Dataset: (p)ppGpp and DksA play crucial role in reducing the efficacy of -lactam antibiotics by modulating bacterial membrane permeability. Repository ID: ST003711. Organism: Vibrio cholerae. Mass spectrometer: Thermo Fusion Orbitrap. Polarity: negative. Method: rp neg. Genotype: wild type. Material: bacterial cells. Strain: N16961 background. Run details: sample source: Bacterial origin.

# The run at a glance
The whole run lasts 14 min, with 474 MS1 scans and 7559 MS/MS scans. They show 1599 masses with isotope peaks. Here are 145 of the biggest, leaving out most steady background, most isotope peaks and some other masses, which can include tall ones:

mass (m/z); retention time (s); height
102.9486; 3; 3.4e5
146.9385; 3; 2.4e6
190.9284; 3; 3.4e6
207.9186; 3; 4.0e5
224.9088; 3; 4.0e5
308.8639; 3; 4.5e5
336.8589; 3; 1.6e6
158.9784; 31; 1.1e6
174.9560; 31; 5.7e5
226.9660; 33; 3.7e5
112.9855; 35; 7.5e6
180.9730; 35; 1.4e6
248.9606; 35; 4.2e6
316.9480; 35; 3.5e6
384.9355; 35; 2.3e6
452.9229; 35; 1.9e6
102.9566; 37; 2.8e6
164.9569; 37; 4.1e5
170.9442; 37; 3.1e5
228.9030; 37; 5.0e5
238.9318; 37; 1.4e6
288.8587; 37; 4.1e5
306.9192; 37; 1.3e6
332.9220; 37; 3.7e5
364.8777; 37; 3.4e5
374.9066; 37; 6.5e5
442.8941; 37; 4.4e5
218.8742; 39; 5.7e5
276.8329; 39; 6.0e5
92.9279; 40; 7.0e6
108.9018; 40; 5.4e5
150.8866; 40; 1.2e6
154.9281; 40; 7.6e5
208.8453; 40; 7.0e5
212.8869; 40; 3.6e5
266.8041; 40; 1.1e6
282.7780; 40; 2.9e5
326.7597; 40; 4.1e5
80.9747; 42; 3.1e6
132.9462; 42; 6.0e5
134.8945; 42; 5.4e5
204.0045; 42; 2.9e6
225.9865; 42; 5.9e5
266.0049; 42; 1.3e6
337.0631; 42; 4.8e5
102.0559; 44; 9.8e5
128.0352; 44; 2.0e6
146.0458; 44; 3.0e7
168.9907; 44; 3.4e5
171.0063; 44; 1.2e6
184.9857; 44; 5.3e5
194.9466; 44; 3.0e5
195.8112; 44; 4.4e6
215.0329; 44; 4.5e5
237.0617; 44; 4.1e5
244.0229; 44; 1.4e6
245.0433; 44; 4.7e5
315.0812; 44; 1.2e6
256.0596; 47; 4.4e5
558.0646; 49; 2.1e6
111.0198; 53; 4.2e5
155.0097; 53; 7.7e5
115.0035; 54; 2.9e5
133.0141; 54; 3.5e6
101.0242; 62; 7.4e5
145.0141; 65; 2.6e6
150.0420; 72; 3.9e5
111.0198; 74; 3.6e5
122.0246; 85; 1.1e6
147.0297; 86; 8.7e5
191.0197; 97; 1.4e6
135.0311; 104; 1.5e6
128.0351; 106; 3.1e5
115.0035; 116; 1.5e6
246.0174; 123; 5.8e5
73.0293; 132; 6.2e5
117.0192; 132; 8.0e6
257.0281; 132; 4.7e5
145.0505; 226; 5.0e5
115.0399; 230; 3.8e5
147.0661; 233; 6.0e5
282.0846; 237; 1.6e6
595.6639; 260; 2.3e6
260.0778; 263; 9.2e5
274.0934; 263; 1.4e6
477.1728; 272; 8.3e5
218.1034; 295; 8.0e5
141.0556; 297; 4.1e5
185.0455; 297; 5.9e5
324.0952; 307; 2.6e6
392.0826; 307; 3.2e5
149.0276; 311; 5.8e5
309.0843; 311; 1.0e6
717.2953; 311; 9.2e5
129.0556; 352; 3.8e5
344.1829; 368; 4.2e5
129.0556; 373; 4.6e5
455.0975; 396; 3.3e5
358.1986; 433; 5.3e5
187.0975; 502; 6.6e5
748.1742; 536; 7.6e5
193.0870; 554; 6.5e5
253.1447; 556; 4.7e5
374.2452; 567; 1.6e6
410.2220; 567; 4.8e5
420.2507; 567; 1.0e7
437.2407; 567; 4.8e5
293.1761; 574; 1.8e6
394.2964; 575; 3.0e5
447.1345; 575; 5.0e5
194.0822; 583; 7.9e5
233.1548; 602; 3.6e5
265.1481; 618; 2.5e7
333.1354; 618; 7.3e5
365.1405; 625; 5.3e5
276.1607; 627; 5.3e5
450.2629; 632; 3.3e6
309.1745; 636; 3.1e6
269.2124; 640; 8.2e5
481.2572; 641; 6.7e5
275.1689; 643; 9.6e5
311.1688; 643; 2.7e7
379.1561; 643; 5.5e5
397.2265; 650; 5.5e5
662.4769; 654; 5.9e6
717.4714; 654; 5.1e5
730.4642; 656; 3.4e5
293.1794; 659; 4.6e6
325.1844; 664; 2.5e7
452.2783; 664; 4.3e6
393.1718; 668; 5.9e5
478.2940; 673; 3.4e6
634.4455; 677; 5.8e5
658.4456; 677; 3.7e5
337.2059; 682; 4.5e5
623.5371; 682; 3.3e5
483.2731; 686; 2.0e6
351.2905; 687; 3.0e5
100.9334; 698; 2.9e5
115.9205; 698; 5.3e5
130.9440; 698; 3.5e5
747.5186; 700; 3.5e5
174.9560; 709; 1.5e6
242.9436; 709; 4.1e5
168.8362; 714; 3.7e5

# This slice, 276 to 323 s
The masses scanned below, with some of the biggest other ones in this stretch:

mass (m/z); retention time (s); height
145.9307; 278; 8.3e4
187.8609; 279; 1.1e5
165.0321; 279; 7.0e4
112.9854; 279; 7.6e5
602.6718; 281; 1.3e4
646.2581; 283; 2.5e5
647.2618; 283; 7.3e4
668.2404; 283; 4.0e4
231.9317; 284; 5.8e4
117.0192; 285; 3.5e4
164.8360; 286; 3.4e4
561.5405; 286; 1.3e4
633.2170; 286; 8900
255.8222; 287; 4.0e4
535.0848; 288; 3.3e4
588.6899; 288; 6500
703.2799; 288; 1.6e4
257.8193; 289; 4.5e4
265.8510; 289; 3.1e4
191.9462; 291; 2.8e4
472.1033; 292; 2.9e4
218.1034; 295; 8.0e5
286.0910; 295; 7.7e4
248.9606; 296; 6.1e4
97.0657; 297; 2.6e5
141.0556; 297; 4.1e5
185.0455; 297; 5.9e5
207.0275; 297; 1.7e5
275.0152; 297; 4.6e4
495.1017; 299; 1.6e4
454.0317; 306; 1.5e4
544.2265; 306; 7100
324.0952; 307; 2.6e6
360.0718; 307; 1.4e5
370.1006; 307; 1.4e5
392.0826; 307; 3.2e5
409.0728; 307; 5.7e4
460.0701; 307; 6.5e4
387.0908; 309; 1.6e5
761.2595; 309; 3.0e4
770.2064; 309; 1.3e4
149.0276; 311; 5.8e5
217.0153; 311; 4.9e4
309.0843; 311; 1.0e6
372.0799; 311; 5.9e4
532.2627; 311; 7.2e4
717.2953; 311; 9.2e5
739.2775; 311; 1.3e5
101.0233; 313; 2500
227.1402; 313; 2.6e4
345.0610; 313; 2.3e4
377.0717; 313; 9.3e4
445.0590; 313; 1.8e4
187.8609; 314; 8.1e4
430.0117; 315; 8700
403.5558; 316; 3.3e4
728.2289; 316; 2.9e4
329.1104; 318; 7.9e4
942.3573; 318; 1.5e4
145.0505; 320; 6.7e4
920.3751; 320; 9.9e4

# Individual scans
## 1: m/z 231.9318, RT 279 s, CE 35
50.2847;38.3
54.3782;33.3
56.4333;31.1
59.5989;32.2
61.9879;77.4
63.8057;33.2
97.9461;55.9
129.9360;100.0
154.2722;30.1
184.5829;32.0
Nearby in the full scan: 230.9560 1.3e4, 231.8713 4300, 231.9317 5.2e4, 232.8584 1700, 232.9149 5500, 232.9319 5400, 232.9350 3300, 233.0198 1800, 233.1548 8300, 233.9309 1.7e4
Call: Likely inorganic or metal-containing ion. This scan alone may not settle the call. Estimated probability 0.78.

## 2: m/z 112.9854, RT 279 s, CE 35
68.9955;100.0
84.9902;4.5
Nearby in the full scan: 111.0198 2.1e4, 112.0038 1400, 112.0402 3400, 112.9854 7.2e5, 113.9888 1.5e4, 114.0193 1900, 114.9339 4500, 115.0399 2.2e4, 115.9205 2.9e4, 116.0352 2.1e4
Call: Likely Trifluoroacetic acid, O=C(O)C(F)(F)F (C2HF3O2, [M-H]-). Estimated probability 0.81. Likely class: Carboxylic acids and derivatives.
Fragment ions: 68.9955 CF3- (CO2 lost); 84.9902 CF3O- (CO lost)
Candidates for C2HF3O2 [M-H]-, with the chance of each: 81% Trifluoroacetic acid, O=C(O)C(F)(F)F; 19% something else

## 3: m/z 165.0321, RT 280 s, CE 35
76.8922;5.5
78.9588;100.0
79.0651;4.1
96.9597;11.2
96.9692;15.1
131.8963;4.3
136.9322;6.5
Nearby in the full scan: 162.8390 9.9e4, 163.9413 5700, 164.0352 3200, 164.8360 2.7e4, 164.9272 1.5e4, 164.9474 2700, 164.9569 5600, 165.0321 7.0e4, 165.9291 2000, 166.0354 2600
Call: C5H10O4P-; most likely C5H11O4P as [M-H]-. No structure assigned. Estimated probability 0.98. Likely class: Organic phosphoric acids and derivatives.
Fragment ions: 78.9588 O3P- (C5H10O lost); 96.9692 H2O4P- (C5H8 lost)
Candidates for C5H11O4P [M-H]-, with the chance of each: 13% dimethylallyl phosphate, CC(C)=CCOP(=O)(O)O; 87% something else

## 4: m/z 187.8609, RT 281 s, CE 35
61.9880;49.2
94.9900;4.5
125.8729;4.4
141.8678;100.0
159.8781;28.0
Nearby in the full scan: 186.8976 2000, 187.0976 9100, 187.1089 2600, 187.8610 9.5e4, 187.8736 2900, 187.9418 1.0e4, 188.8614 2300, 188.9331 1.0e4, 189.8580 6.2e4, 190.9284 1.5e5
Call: Likely inorganic or metal-containing ion. Estimated probability 0.80.

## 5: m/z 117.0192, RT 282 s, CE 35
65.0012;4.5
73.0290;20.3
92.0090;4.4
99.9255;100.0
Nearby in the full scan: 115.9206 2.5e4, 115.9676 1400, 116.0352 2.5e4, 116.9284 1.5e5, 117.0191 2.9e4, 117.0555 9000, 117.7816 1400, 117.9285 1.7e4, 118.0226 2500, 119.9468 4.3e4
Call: Tentative composition C4H5O4-. This scan alone may not settle the call. Much of the strong signal is not assigned to this ion. The spectrum may be mixed.

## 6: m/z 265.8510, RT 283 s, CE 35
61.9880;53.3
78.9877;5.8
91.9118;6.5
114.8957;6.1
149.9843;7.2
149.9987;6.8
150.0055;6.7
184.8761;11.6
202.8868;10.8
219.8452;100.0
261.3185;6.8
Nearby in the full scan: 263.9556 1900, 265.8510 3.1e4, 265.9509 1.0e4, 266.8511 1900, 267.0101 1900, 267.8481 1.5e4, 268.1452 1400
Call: Likely inorganic or metal-containing ion. Estimated probability 0.80.

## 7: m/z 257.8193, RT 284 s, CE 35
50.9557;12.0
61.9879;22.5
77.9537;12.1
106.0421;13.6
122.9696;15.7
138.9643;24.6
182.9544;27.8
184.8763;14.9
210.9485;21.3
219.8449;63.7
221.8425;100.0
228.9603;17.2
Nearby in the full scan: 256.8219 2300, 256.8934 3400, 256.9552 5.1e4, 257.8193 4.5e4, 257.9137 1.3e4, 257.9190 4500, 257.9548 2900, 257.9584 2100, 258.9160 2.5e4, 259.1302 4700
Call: Likely inorganic or metal-containing ion. Estimated probability 0.80.

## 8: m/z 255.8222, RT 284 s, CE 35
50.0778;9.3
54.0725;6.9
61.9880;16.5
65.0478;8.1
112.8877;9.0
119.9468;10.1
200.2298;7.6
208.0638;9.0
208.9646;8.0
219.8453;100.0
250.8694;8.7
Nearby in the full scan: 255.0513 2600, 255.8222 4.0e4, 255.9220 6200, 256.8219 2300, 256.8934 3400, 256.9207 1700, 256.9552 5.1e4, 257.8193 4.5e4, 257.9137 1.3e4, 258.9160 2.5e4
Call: Likely inorganic or metal-containing ion. This scan alone may not settle the call. Estimated probability 0.78.

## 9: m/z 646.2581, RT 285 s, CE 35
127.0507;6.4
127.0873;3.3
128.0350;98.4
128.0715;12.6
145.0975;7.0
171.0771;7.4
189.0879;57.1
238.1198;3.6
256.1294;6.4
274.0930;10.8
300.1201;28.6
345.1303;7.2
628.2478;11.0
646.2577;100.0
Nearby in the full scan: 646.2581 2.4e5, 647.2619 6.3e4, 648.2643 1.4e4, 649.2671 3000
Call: Tentatively CC(=O)NC1C2OCC(O2)C(O)C1OC(C)C(=O)NC(C)C(=O)NC(CCC(=O)NC(CCCC(N)C(=O)O)C(=O)O)C(=O)O or a related isomer (C26H41N5O14, [M-H]-). Estimated probability 0.53. Likely class: Carboxylic acids and derivatives.
Fragment ions: 127.0507 C5H7N2O2-; 128.0350 C5H6NO3-; 128.0715 C6H10NO2-; 145.0975 C6H13N2O2-; 171.0771 C7H11N2O3-; 189.0879 C7H13N2O4-; 256.1294 C11H18N3O4-; 274.0930 C11H16NO7-; 300.1201 C12H18N3O6-; 345.1303 C14H21N2O8-; 628.2478 C26H38N5O13- (H2O lost); 646.2577 precursor

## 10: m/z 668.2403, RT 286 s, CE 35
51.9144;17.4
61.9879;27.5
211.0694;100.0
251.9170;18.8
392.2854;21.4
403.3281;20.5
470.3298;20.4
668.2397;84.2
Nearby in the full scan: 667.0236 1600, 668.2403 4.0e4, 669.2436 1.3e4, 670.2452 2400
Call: Elutes with scan 9, and together they fit one molecule, C26H41N5O14, as [M-H]- there and [M+Na-2H]- here. So this ion is probably C26H39N5NaO14-.
Fragment ions: 211.0694 C7H12N2NaO4-; 668.2397 precursor

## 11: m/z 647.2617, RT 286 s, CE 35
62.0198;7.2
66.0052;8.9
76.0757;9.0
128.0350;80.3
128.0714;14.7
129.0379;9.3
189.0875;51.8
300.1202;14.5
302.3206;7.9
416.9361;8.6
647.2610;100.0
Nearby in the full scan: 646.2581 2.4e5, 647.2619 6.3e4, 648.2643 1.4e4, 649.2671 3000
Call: C26H40N5O14-; most likely C26H41N5O14 as [M-H]-. No structure assigned. Estimated probability 0.84. Likely class: Carboxylic acids and derivatives. What was isolated is the M+1 isotope of that ion.

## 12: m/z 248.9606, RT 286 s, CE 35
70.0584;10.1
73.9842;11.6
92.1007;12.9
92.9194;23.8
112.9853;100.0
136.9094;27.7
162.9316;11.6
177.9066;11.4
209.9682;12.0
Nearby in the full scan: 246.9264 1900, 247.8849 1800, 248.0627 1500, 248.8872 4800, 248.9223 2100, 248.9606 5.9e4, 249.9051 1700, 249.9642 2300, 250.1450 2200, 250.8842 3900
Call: Likely inorganic or metal-containing ion. This scan alone may not settle the call. Estimated probability 0.78.

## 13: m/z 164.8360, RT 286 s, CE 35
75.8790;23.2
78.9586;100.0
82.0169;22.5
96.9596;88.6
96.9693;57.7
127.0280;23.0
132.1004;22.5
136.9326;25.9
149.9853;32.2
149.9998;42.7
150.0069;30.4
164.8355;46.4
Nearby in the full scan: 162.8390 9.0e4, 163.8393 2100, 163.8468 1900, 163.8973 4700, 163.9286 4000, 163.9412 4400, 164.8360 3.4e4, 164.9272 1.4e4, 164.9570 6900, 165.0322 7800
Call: Likely inorganic or metal-containing ion. Estimated probability 0.80.

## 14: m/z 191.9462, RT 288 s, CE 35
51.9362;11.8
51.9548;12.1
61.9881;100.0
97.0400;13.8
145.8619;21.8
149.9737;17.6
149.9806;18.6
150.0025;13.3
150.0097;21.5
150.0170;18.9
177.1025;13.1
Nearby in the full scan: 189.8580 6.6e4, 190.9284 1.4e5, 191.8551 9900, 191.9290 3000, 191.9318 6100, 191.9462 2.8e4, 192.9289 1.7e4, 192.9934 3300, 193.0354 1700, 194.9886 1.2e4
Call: Likely inorganic or metal-containing ion. This scan alone may not settle the call. Estimated probability 0.78.

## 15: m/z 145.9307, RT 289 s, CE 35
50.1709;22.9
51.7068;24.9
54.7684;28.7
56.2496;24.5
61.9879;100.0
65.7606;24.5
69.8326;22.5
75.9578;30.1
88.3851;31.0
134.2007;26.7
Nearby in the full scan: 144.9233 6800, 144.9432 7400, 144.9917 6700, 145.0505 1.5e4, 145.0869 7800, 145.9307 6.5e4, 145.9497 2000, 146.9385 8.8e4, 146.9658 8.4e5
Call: Likely inorganic or metal-containing ion. This scan alone may not settle the call. Estimated probability 0.78.

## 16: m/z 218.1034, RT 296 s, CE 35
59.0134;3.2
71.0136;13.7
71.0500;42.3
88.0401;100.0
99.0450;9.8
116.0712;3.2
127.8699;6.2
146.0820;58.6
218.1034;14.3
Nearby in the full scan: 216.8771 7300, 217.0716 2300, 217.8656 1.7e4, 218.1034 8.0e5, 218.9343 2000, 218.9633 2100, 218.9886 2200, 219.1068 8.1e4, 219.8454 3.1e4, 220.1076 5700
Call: Putatively pantothenic acid (C9H17NO5, [M-H]-): CC(C)(CO)C(O)C(=O)NCCC(=O)O. Compound class: Organooxygen compounds.
Fragment ions: 59.0134 C2H3O2- acetate or sugar cross-ring ion; 71.0136 C3H3O2-; 71.0500 C4H7O- from *C(C)(C)CO; 88.0401 C3H6NO2-; 99.0450 C5H7O2-; 116.0712 C5H10NO2-; 146.0820 C6H12NO3- from *NC(=O)C(O)C(C)(C)CO; 218.1034 precursor

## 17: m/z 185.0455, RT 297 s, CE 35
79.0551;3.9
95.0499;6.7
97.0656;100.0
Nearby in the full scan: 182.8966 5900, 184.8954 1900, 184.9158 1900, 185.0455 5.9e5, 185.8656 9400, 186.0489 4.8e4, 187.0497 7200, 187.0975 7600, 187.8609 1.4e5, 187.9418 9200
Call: C8H9O5-; most likely C8H10O5 as [M-H]-. No structure assigned. Estimated probability 0.97.
Fragment ions: 95.0499 C6H7O- (C2H2O4 lost); 97.0656 C6H9O- (C2O4 lost)
Candidates for C8H10O5 [M-H]-, with the chance of each: 10% 3-(2-hydroxy-4-methyl-5-oxo-2H-furan-3-yl)propanoic acid, CC1=C(CCC(=O)O)C(O)OC1=O; 90% something else

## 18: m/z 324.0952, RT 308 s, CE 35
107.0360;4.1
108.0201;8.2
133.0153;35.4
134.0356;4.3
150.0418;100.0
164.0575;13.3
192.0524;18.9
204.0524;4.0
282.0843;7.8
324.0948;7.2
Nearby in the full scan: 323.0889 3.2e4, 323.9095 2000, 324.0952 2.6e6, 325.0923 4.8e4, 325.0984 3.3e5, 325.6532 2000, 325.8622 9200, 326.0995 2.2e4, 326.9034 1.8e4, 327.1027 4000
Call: Composition C12H14N5O6-; not identified further. Estimated probability 1.00. Likely class: Purine nucleosides.
Fragment ions: 107.0360 C4H3N4-; 108.0201 C4H2N3O-; 134.0356 C6H4N3O-; 150.0418 C5H4N5O-; 164.0575 C6H6N5O-; 192.0524 C7H6N5O2-; 204.0524 C8H6N5O2-; 282.0843 C10H12N5O5- (C2H2O lost); 324.0948 precursor

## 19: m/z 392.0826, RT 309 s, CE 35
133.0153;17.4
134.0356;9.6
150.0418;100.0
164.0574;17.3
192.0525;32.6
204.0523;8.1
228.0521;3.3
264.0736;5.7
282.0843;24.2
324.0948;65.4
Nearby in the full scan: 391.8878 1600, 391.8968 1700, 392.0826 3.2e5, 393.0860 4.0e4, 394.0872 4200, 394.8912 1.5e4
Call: Comes out with scan 18, and together they fit one molecule, C12H15N5O6, as [M-H]- there and [M-H+HCOONa]- here. That would make the ion C13H15N5NaO8-.
Fragment ions: 134.0356 C6H4N3O-; 150.0418 C5H4N5O-; 164.0574 C6H6N5O-; 192.0525 C7H6N5O2-; 204.0523 C8H6N5O2-; 264.0736 C10H10N5O4-; 282.0843 C10H12N5O5-; 324.0948 C12H14N5O6- (CHNaO2 lost)

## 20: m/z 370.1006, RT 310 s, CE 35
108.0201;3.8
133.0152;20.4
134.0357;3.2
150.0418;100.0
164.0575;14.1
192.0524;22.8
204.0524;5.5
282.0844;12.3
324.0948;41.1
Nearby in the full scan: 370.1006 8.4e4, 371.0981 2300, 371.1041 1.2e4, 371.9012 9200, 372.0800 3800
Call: Comes out with scan 18, and the two masses fit one molecule, C12H15N5O6, as [M-H]- there and [M+HCOO]- here. That would make the ion C13H16N5O8-.
Fragment ions: 150.0418 C5H4N5O-; 164.0575 C6H6N5O-; 192.0524 C7H6N5O2-; 204.0524 C8H6N5O2-; 282.0844 C10H12N5O5- (C3H4O3 lost); 324.0948 C12H14N5O6- (CH2O2 lost)

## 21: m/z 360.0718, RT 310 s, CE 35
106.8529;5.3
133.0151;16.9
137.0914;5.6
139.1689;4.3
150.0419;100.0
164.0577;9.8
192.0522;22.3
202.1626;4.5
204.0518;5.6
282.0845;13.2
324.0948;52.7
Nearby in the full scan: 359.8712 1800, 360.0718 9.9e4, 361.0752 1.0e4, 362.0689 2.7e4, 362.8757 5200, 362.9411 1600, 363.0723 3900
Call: Elutes with scan 18, and together they fit one molecule, C12H15N5O6, as [M-H]- there and [M+Cl]- here. That would make the ion C12H15ClN5O6-.
Fragment ions: 150.0419 C5H4N5O-; 164.0577 C6H6N5O-; 192.0522 C7H6N5O2-; 282.0845 C10H12N5O5- (C2H3ClO lost); 324.0948 C12H14N5O6- (HCl lost)
Candidates for C12H15N5O6 [M+Cl]-, with the chance of each: 18% CC(=O)OCC1OC(n2cnc3c(=O)[nH]c(N)nc32)C(O)C1O; 6% CC(=O)Nc1nc2c(ncn2C2OC(CO)C(O)C2O)c(=O)[nH]1; 76% something else

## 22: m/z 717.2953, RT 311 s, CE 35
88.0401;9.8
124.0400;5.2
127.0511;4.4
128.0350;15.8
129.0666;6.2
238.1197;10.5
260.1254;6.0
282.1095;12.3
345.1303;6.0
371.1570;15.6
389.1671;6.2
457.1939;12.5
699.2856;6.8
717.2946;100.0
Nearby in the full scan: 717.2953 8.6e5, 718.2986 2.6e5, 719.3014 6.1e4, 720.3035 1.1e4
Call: C29H45N6O15-; most likely C29H46N6O15 as [M-H]-. No structure assigned. Estimated probability 0.93. Likely class: Carboxylic acids and derivatives.
Fragment ions: 88.0401 C3H6NO2-; 124.0400 C6H6NO2-; 127.0511 C5H7N2O2-; 128.0350 C5H6NO3-; 129.0666 C5H9N2O2-; 238.1197 C11H16N3O3-; 260.1254 C10H18N3O5-; 282.1095 C12H16N3O5-; 371.1570 C15H23N4O7-; 389.1671 C15H25N4O8-; 457.1939 C19H29N4O9-; 717.2946 precursor

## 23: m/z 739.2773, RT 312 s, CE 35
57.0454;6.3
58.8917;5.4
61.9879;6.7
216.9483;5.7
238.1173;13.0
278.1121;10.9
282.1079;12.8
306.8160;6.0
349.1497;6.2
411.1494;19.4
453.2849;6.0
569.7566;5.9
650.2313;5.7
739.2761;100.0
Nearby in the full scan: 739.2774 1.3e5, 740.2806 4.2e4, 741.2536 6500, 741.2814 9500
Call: Elutes with scan 22, and the two masses fit one molecule, C29H46N6O15, as [M-H]- there and [M+Na-2H]- here. That would make the ion C29H44N6NaO15-.
Fragment ions: 57.0454 C2H5N2-; 238.1173 C9H17N3NaO3-; 278.1121 C11H17N3NaO4-; 650.2313 C28H36N5O13-; 739.2761 precursor

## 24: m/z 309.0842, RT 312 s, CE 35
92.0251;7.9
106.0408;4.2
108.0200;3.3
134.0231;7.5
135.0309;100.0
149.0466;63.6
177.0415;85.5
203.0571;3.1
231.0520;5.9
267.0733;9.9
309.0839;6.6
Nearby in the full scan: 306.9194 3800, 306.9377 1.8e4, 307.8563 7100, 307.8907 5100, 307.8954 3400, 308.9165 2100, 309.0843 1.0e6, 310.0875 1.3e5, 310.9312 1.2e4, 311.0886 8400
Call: Composition C12H13N4O6-; not identified further. Estimated probability 1.00.
Fragment ions: 92.0251 C4H2N3-; 106.0408 C5H4N3-; 135.0309 C5H3N4O-; 149.0466 C6H5N4O-; 177.0415 C7H5N4O2-; 231.0520 C10H7N4O3- (C2H6O3 lost); 267.0733 C10H11N4O5- (C2H2O lost); 309.0839 precursor

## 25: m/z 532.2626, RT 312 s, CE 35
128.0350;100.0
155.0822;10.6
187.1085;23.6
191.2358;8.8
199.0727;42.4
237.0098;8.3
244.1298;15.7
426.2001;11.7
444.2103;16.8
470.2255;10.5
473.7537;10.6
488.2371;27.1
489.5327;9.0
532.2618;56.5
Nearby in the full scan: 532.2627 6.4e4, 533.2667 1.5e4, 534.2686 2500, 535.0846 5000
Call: C22H38N5O10-; most likely C22H39N5O10 as [M-H]-. No structure assigned. Estimated probability 0.97.
Fragment ions: 128.0350 C5H6NO3-; 155.0822 C7H11N2O2-; 187.1085 C8H15N2O3-; 199.0727 C8H11N2O4-; 244.1298 C10H18N3O4-; 426.2001 C20H30N2O8-•; 470.2255 C20H32N5O8- (C2H6O2 lost); 532.2618 precursor

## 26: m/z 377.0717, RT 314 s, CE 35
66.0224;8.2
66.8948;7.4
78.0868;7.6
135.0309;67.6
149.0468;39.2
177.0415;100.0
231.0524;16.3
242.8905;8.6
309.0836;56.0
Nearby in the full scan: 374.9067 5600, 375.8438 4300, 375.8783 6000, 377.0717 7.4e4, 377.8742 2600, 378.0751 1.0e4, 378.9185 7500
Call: Comes out with scan 24, and together they fit one molecule, C12H14N4O6, as [M-H]- there and [M-H+HCOONa]- here. That would make the ion C13H14N4NaO8-.
Fragment ions: 135.0309 C5H3N4O-; 149.0468 C6H5N4O-; 177.0415 C7H5N4O2-; 231.0524 C10H7N4O3-; 309.0836 C12H13N4O6- (CHNaO2 lost)

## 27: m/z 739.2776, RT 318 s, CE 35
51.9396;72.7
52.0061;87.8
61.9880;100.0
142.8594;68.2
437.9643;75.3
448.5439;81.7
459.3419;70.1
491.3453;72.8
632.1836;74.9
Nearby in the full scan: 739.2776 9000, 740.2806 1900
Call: Appears at about the same time as scan 22, and the two masses fit one molecule, C29H46N6O15, as [M-H]- there and [M+Na-2H]- here. So this ion is probably C29H44N6NaO15-.

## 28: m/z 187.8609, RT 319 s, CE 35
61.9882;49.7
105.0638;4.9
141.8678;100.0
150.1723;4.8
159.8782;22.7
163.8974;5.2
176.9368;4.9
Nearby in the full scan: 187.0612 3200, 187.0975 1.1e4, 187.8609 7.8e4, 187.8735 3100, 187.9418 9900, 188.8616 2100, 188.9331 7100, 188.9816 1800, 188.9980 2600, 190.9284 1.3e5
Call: Likely inorganic or metal-containing ion. This scan alone may not settle the call. Estimated probability 0.78.

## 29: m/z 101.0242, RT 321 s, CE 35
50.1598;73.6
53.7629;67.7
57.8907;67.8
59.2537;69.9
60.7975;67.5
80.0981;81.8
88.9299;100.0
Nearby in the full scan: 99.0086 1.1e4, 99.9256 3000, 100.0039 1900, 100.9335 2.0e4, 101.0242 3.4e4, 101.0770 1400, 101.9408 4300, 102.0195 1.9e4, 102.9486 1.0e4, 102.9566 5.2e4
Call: Tentative composition C4H5O3-. May be an in-source fragment. Much of the strong signal is not assigned to this ion.

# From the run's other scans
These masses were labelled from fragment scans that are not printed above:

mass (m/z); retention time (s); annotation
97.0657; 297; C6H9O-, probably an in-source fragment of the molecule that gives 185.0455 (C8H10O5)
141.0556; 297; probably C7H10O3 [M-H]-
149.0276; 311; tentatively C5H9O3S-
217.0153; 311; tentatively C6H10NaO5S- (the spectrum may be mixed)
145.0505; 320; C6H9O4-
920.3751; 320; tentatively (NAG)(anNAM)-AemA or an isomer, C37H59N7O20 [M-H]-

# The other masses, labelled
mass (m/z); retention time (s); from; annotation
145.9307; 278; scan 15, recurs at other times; probably an inorganic or metal-containing ion (perhaps background, or a peak's tail)
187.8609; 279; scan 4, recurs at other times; probably an inorganic or metal-containing ion (perhaps background, or a peak's tail)
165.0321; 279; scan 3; probably C5H11O4P [M-H]-
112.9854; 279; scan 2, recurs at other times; likely Trifluoroacetic acid, C2HF3O2 [M-H]-, usually a lab contaminant (perhaps background, or a peak's tail)
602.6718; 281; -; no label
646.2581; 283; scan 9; tentatively CC(=O)NC1C2OCC(O2)C(O)C1OC(C)C(=O)NC(C)C(=O)NC(CCC(=O)NC(CCCC(N)C(=O)O)C(=O)O)C(=O)O or an isomer, C26H41N5O14 [M-H]-
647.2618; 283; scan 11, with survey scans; probably an isotope peak of 646.2581
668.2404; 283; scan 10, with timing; probably [M+Na-2H]- of the molecule that gives 646.2581 (C26H41N5O14)
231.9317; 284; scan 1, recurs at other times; probably an inorganic or metal-containing ion (perhaps background, or a peak's tail)
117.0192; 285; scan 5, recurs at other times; tentatively C4H5O4- (the spectrum may be mixed) (perhaps background, or a peak's tail)
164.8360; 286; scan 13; probably an inorganic or metal-containing ion
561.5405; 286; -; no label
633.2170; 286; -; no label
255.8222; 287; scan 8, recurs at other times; probably an inorganic or metal-containing ion (perhaps background, or a peak's tail)
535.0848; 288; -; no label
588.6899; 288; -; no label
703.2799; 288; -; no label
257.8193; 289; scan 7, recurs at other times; probably an inorganic or metal-containing ion (perhaps background, or a peak's tail)
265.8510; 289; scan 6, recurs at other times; probably an inorganic or metal-containing ion (perhaps background, or a peak's tail)
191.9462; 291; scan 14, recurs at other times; probably an inorganic or metal-containing ion (perhaps background, or a peak's tail)
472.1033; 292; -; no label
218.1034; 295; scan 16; putatively pantothenic acid, C9H17NO5 [M-H]-
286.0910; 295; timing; probably [M-H+HCOONa]- of the molecule that gives 218.1034 (putatively pantothenic acid)
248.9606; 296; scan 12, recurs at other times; probably an inorganic or metal-containing ion (perhaps background, or a peak's tail)
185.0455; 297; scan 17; probably C8H10O5 [M-H]-
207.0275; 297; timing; probably [M+Na-2H]- of the molecule that gives 185.0455 (C8H10O5)
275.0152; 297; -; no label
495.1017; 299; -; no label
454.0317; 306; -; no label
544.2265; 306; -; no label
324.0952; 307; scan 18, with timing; probably [M-H]- of the molecule that gives 360.0718 (C12H15N5O6)
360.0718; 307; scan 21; probably C12H15N5O6 [M+Cl]-
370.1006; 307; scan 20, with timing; probably [M+HCOO]- of the molecule that gives 360.0718 (C12H15N5O6)
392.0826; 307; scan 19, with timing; probably [M-H+HCOONa]- of the molecule that gives 360.0718 (C12H15N5O6)
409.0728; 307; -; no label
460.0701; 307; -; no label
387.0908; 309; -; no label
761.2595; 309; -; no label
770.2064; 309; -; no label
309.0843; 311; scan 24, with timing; probably [M-H]- of the molecule that gives 377.0717 (C12H14N4O6)
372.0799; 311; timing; probably [M+NO3]- of the molecule that gives 377.0717 (C12H14N4O6)
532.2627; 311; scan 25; probably C22H39N5O10 [M-H]-
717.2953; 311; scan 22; probably C29H46N6O15 [M-H]-
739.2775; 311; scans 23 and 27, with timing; probably [M+Na-2H]- of the molecule that gives 717.2953 (C29H46N6O15)
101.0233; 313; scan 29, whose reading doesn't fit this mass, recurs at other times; no label (perhaps background, or a peak's tail)
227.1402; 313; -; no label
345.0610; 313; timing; probably [M+Cl]- of the molecule that gives 377.0717 (C12H14N4O6)
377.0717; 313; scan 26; probably C12H14N4O6 [M-H+HCOONa]-
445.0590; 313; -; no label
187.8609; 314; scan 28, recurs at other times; probably an inorganic or metal-containing ion (perhaps background, or a peak's tail)
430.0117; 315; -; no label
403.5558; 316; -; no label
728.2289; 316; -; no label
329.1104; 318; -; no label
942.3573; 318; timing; probably [M+Na-2H]- of the molecule that gives 920.3751 (tentatively (NAG)(anNAM)-AemA or an isomer)

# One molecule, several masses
- At 283 s, 2 masses probably come from one molecule, tentatively CC(=O)NC1C2OCC(O2)C(O)C1OC(C)C(=O)NC(C)C(=O)NC(CCC(=O)NC(CCCC(N)C(=O)O)C(=O)O)C(=O)O or an isomer (C26H41N5O14): 646.2581 [M-H]- and 668.2404 [M+Na-2H]-.
- At 295 s, 2 masses probably come from one molecule, putatively pantothenic acid (C9H17NO5): 218.1034 [M-H]- and 286.0910 [M-H+HCOONa]-.
- At 297 s, 3 masses probably come from one molecule, C8H10O5: 185.0455 [M-H]-, 207.0275 [M+Na-2H]- and 97.0657 fragment.
- At 307 s, 4 masses probably come from one molecule, C12H15N5O6: 360.0718 [M+Cl]-, 324.0952 [M-H]-, 370.1006 [M+HCOO]- and 392.0826 [M-H+HCOONa]-.
- At 311 s, 2 masses probably come from one molecule, C29H46N6O15: 717.2953 [M-H]- and 739.2775 [M+Na-2H]-.
- At 313 s, 4 masses probably come from one molecule, C12H14N4O6: 377.0717 [M-H+HCOONa]-, 309.0843 [M-H]-, 345.0610 [M+Cl]- and 372.0799 [M+NO3]-.
- At 320 s, 2 masses probably come from one molecule, tentatively (NAG)(anNAM)-AemA or an isomer (C37H59N7O20): 920.3751 [M-H]- and 942.3573 [M+Na-2H]-.